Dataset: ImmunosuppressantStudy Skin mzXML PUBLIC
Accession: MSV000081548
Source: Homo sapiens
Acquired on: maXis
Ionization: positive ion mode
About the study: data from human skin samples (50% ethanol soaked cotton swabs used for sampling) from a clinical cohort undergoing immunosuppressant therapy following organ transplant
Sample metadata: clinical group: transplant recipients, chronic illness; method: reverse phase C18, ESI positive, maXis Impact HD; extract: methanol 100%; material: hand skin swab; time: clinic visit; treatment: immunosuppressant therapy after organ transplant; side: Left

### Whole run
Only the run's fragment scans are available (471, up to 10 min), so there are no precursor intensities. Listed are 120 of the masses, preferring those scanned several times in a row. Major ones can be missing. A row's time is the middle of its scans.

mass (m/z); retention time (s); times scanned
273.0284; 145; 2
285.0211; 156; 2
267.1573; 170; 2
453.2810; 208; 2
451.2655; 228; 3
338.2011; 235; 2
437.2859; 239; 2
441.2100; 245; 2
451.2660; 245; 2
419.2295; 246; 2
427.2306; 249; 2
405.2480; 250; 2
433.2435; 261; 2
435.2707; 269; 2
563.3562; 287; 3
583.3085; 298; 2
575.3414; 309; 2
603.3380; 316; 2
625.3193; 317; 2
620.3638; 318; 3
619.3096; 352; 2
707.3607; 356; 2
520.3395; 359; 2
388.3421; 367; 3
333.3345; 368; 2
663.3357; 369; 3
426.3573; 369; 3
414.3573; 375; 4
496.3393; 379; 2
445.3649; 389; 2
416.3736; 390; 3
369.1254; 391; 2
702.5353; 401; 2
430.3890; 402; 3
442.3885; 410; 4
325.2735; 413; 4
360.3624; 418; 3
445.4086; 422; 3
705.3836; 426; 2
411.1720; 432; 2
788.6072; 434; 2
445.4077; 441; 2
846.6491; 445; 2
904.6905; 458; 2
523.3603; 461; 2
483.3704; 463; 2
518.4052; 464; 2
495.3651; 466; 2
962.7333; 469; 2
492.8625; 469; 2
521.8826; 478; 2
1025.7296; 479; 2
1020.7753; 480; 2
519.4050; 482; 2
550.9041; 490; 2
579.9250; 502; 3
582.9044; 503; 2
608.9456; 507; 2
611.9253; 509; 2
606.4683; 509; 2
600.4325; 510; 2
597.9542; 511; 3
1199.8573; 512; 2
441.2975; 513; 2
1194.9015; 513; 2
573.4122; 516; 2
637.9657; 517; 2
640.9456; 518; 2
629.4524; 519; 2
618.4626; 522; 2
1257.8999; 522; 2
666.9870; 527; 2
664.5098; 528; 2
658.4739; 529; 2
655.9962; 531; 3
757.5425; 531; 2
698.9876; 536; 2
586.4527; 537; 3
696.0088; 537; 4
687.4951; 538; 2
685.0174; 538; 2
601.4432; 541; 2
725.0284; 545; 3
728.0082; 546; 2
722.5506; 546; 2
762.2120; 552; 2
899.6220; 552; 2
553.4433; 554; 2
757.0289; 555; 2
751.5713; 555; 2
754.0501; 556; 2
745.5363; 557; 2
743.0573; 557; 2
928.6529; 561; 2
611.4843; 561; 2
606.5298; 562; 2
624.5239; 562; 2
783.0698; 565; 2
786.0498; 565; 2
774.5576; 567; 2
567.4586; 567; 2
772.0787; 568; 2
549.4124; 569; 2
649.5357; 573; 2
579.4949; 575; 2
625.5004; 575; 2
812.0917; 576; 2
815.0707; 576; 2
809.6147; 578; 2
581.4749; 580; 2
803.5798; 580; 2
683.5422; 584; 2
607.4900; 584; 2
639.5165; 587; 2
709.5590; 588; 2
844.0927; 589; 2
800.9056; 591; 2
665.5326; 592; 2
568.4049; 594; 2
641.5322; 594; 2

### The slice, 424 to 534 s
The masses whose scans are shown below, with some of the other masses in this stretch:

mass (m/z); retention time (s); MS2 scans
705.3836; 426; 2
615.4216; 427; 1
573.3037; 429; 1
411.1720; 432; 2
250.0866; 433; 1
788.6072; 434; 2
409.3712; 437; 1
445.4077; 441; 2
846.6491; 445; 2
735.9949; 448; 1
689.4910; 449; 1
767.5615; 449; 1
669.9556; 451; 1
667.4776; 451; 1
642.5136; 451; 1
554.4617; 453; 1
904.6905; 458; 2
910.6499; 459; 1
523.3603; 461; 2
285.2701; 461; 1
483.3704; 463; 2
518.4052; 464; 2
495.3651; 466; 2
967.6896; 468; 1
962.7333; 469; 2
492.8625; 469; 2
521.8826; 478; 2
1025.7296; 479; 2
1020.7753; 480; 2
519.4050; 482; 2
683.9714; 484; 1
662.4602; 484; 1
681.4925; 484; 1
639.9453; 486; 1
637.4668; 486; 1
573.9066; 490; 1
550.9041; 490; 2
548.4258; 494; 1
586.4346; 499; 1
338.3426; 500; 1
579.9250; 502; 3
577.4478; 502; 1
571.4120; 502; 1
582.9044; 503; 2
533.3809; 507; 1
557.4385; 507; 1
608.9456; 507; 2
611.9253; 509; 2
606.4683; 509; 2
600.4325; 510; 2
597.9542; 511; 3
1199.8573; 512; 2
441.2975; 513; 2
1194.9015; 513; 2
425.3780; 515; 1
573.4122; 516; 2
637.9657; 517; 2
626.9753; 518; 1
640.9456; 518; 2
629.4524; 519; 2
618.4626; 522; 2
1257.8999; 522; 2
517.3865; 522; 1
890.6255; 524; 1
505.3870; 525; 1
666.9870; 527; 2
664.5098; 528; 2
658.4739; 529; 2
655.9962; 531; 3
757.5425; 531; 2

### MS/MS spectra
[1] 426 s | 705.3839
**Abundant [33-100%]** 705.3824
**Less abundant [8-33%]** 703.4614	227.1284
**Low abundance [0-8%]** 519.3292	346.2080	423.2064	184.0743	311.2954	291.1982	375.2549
Not annotated.

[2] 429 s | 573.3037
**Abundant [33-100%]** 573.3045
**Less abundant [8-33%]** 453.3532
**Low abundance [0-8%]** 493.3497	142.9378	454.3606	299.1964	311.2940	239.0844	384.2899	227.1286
Ion formula probably C25H50O12P+.

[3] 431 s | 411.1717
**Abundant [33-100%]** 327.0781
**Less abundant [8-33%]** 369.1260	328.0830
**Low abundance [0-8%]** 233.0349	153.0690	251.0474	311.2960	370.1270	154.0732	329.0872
The ion is C24H28O4P+. (p = 1.00). Class: Organic phosphoric acids and derivatives.
Peak assignments:
- 153.0690: C12H9+
- 233.0349: C12H10O3P+ (loss of C12H18O)
- 251.0474: C12H12O4P+ (loss of C12H16)
- 327.0781: C18H16O4P+ (loss of C6H12)
- 369.1260: C21H22O4P+ (loss of C3H6)

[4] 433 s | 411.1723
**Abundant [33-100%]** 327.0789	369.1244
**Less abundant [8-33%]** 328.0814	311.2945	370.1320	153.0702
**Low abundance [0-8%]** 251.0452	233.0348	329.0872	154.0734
C24H28O4P+; most likely C24H27O4P as [M+H]+. No structure assigned. (p = 0.92). Class: Organic phosphoric acids and derivatives.
Possible structures for C24H27O4P [M+H]+ (probability):
- 0.18 Bis(2-isopropylphenyl) phenyl phosphate, CC(C)c1ccccc1OP(=O)(Oc1ccccc1)Oc1ccccc1C(C)C
- 0.82 none of these
Peak assignments:
- 153.0702: C12H9+
- 233.0348: C12H10O3P+ (loss of C12H18O)
- 327.0789: C18H16O4P+ (loss of C6H12)
- 369.1244: C21H22O4P+ (loss of C3H6)

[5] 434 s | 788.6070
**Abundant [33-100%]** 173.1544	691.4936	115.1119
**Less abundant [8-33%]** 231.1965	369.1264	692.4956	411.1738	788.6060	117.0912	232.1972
C40H86NO13+; most likely C40H82O13 as [M+NH4]+. No structure assigned. (p = 0.81). Class: Organooxygen compounds. This scan alone may not settle the call.
Possible structures for C40H82O13 [M+NH4]+ (probability):
- 0.40 CCCCOCC(C)OCC(C)OCC(C)OCC(C)OCC(C)OCC(C)OCC(C)OCC(C)OCC(C)OCC(C)OCC(C)OCC(C)O
- 0.12 CCCCOC(C)COC(C)COC(C)COC(C)COC(C)COC(C)COC(C)COC(C)COC(C)COC(C)COC(C)COC(C)CO
- 0.48 none of these
Peak assignments:
- 115.1119: C7H15O+
- 117.0912: C6H13O2+
- 173.1544: C10H21O2+
- 231.1965: C13H27O3+
- 788.6060: C40H86NO13+ precursor

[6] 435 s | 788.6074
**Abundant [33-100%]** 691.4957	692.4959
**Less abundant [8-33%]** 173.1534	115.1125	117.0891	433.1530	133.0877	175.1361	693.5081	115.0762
Ion formula probably C40H86NO13+. This scan alone may not settle the call. Much of the strong signal is not assigned to this ion.

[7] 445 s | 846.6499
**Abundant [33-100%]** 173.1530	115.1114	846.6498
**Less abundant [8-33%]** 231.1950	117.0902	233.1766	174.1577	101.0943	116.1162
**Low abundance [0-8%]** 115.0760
Ion formula probably C43H92NO14+. (p = 0.70).
Possible structures for C43H88O14 [M+NH4]+ (probability):
- 0.26 CCCCOC(C)COC(C)COC(C)COC(C)COC(C)COC(C)COC(C)COC(C)COC(C)COC(C)COC(C)COC(C)COC(C)CO
- 0.09 CCCCOCC(C)OCC(C)OCC(C)OCC(C)OCC(C)OCC(C)OCC(C)OCC(C)OCC(C)OCC(C)OCC(C)OCC(C)OCC(C)O (in silico)
- 0.65 none of these
Peak assignments:
- 115.0760: C6H11O2+
- 115.1114: C7H15O+
- 117.0902: C6H13O2+
- 173.1530: C10H21O2+
- 231.1950: C13H27O3+
- 233.1766: C15H23NO+•
- 846.6498: C43H92NO14+ precursor

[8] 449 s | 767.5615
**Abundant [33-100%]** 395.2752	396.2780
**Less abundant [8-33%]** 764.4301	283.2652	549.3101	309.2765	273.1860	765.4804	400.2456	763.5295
Unknown.

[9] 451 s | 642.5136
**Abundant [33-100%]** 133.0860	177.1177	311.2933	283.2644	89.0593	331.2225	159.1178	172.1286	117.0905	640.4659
Ion formula probably C33H72NO10+.

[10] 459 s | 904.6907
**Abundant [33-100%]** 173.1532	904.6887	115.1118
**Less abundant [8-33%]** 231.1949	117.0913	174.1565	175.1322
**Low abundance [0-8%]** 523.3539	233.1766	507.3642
Ion formula probably C46H98NO15+. (p = 0.66).
Possible structures for C46H94O15 [M+NH4]+ (probability):
- 0.43 CCCCOCC(C)OCC(C)OCC(C)OCC(C)OCC(C)OCC(C)OCC(C)OCC(C)OCC(C)OCC(C)OCC(C)OCC(C)OCC(C)OCC(C)O
- 0.09 CCCCOC(C)COC(C)COC(C)COC(C)COC(C)COC(C)COC(C)COC(C)COC(C)COC(C)COC(C)COC(C)COC(C)COC(C)CO
- 0.48 none of these
Peak assignments:
- 115.1118: C7H15O+
- 117.0913: C6H13O2+
- 173.1532: C10H21O2+
- 175.1322: C9H19O3+
- 231.1949: C13H27O3+
- 904.6887: C46H98NO15+ precursor

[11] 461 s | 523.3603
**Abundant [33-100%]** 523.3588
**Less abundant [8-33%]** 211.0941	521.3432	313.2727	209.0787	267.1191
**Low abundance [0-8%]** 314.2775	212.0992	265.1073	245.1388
Ion formula probably C28H52NaO7+.
Peak assignments:
- 209.0787: C9H14NaO4+
- 211.0941: C9H16NaO4+
- 245.1388: C12H21O5+
- 267.1191: C12H20NaO5+
- 313.2727: C19H37O3+
- 523.3588: C28H52NaO7+ precursor

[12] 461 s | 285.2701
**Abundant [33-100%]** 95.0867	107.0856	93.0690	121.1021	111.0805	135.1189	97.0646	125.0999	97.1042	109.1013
Unassigned.

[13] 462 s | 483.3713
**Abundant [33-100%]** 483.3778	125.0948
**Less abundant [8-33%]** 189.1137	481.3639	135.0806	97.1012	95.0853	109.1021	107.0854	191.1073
By mass alone: 109.1021 C8H13+, 107.0854 C8H11+, 97.1012 C7H13+, 95.0853 C7H11+.

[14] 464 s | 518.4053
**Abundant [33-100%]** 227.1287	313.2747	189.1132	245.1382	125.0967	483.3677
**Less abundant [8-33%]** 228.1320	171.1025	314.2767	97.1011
Ion formula probably C28H56NO7+.
Peak assignments:
- 97.1011: C7H13+
- 125.0967: C8H13O+
- 171.1025: C9H15O3+
- 189.1132: C9H17O4+
- 227.1287: C12H19O4+
- 245.1382: C12H21O5+
- 313.2747: C19H37O3+
- 483.3677: C28H51O6+ (loss of H2O + NH3)

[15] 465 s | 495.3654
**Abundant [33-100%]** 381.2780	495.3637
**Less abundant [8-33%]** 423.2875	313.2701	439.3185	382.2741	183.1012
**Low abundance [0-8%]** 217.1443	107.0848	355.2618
Ion formula probably C27H52NaO6+. This ion alone may not settle the call. (p = 0.71).
Peak assignments:
- 107.0848: C8H11+
- 183.1012: C10H15O3+
- 217.1443: C11H21O4+
- 495.3637: C27H52NaO6+ precursor

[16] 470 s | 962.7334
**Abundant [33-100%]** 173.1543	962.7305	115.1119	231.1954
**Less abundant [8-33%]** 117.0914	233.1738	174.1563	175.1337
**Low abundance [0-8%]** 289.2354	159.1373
Ion formula probably C49H104NO16+. (p = 0.50).
Possible structures for C49H100O16 [M+NH4]+ (probability):
- 0.13 CCCCOCC(C)OCC(C)OCC(C)OCC(C)OCC(C)OCC(C)OCC(C)OCC(C)OCC(C)OCC(C)OCC(C)OCC(C)OCC(C)OCC(C)OCC(C)O (in silico)
- 0.87 none of these
Peak assignments:
- 115.1119: C7H15O+
- 117.0914: C6H13O2+
- 159.1373: C9H19O2+
- 173.1543: C10H21O2+
- 175.1337: C9H19O3+
- 231.1954: C13H27O3+
- 233.1738: C12H25O4+
- 962.7305: C49H104NO16+ precursor

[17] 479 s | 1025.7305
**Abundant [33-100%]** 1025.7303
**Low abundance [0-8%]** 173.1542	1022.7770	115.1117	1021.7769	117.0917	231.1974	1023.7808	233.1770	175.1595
By mass alone: 173.1542 C10H21O2+, 117.0917 C6H13O2+.

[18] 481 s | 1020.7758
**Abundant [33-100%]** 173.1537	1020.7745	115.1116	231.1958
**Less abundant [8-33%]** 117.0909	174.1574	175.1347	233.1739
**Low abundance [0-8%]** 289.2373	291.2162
Ion formula probably C52H110NO17+. (p = 0.64).
Possible structures for C52H106O17 [M+NH4]+ (probability):
- 0.48 CCCCOCC(C)OCC(C)OCC(C)OCC(C)OCC(C)OCC(C)OCC(C)OCC(C)OCC(C)OCC(C)OCC(C)OCC(C)OCC(C)OCC(C)OCC(C)OCC(C)O
- 0.52 none of these
Peak assignments:
- 115.1116: C7H15O+
- 117.0909: C6H13O2+
- 173.1537: C10H21O2+
- 231.1958: C13H27O3+
- 233.1739: C12H25O4+
- 289.2373: C16H33O4+
- 291.2162: C15H31O5+
- 1020.7745: C52H110NO17+ precursor

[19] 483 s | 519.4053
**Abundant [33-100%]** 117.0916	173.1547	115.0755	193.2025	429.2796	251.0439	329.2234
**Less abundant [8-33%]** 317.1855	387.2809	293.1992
Ion formula probably C32H55O5+. This scan alone may not settle the call. Much of the strong signal is not assigned to this ion.

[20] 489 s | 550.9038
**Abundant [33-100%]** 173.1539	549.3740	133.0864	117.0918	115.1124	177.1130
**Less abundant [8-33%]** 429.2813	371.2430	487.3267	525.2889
By mass alone: 133.0864 C6H13O3+, 117.0918 C6H13O2+, 115.1124 C7H15O+. Often a marker: 133.0864 (polyethylene glycol unit); isomers are possible.

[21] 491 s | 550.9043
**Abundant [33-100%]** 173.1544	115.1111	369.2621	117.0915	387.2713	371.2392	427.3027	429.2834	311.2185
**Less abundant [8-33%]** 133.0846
By mass alone: 173.1544 C10H21O2+, 117.0915 C6H13O2+.

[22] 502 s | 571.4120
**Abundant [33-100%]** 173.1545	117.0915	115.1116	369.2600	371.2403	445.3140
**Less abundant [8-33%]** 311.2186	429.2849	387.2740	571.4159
By mass alone: 173.1545 C10H21O2+, 117.0915 C6H13O2+.

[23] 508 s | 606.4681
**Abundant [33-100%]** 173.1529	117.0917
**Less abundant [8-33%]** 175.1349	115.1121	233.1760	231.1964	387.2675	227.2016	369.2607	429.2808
By mass alone: 117.0917 C6H13O2+, 115.1121 C7H15O+.

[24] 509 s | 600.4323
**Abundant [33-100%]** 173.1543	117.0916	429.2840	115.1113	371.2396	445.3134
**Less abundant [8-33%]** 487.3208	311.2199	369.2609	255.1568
By mass alone: 173.1543 C10H21O2+, 117.0916 C6H13O2+.

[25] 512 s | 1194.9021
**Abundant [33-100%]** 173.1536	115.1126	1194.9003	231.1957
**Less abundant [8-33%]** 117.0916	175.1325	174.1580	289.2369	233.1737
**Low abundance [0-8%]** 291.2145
By mass alone: 117.0916 C6H13O2+, 115.1126 C7H15O+.

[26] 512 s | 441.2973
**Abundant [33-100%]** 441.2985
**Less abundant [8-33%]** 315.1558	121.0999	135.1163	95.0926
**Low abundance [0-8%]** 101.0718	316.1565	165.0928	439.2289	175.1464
Tentatively Diisononyl phthalate, CC(C)CCCCCCOC(=O)c1ccccc1C(=O)OCCCCCCC(C)C or a related isomer (C26H42O4, [M+Na]+).

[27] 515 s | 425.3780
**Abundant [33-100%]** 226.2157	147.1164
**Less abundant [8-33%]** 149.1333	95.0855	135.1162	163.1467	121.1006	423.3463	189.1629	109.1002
By mass alone: 149.1333 C11H17+, 147.1164 C11H15+, 135.1162 C10H15+, 121.1006 C9H13+, 95.0855 C7H11+.

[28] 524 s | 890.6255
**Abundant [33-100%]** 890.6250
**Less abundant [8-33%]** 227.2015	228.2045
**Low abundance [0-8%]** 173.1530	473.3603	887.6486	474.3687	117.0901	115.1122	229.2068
By mass alone: 115.1122 C7H15O+.

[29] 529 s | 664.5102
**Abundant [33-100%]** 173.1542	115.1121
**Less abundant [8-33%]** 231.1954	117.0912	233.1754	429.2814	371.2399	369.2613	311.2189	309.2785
By mass alone: 173.1542 C10H21O2+, 115.1121 C7H15O+.

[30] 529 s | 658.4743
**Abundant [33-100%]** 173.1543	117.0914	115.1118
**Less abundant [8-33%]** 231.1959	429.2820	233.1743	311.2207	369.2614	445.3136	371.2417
By mass alone: 173.1543 C10H21O2+, 117.0914 C6H13O2+.

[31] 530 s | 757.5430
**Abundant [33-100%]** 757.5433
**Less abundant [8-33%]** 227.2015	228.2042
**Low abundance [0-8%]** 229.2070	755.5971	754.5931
Ion formula probably C40H78NaO11+. This ion alone may not settle the call.

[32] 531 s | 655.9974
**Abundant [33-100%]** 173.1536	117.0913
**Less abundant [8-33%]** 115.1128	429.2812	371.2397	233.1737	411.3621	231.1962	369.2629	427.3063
By mass alone: 115.1128 C7H15O+.

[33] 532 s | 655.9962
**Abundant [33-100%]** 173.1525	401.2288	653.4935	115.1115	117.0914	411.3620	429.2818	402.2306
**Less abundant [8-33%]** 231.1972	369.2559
By mass alone: 117.0914 C6H13O2+.

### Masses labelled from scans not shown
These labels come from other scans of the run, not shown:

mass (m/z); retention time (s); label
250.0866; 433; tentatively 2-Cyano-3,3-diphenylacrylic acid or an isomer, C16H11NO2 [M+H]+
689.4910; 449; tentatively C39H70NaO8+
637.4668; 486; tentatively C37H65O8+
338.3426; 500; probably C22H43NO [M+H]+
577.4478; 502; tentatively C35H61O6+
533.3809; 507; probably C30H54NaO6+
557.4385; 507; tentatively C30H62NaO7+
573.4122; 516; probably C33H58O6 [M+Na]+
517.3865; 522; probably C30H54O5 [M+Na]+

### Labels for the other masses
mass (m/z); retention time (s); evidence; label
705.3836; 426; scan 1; no label
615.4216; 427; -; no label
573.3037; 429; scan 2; tentatively C25H50O12P+
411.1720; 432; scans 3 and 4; probably C24H27O4P [M+H]+
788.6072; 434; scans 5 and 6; probably C40H82O13 [M+NH4]+
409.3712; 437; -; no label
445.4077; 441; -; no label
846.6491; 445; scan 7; tentatively C43H92NO14+
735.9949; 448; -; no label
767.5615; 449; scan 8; no label
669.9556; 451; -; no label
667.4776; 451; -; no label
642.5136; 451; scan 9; tentatively C33H72NO10+
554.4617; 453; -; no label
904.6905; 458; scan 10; tentatively C46H98NO15+
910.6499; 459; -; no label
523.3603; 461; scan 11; tentatively C28H52NaO7+
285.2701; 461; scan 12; no label
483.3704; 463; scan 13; no label
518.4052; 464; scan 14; tentatively C28H56NO7+
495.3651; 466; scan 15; tentatively C27H52NaO6+
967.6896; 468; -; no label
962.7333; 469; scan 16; tentatively C49H104NO16+
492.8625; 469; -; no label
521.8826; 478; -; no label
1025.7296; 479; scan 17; no label
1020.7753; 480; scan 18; tentatively C52H110NO17+
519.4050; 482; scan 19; tentatively C32H55O5+ (the spectrum may be mixed)
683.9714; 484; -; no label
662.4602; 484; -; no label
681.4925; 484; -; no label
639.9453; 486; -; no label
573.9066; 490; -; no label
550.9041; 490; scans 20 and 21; no label
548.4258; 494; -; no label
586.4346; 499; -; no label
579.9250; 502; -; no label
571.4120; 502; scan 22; no label
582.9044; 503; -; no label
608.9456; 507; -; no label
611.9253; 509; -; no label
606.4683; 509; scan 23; no label
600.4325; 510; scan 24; no label
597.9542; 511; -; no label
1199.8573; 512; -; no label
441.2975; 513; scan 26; tentatively Diisononyl phthalate or an isomer, C26H42O4 [M+Na]+, usually a lab contaminant
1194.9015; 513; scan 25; no label
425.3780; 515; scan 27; no label
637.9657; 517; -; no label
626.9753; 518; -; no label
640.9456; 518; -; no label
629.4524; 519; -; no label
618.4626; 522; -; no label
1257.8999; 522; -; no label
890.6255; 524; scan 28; no label
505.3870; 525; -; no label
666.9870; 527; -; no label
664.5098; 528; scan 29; no label
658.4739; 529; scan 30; no label
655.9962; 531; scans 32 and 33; no label
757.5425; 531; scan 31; tentatively C40H78NaO11+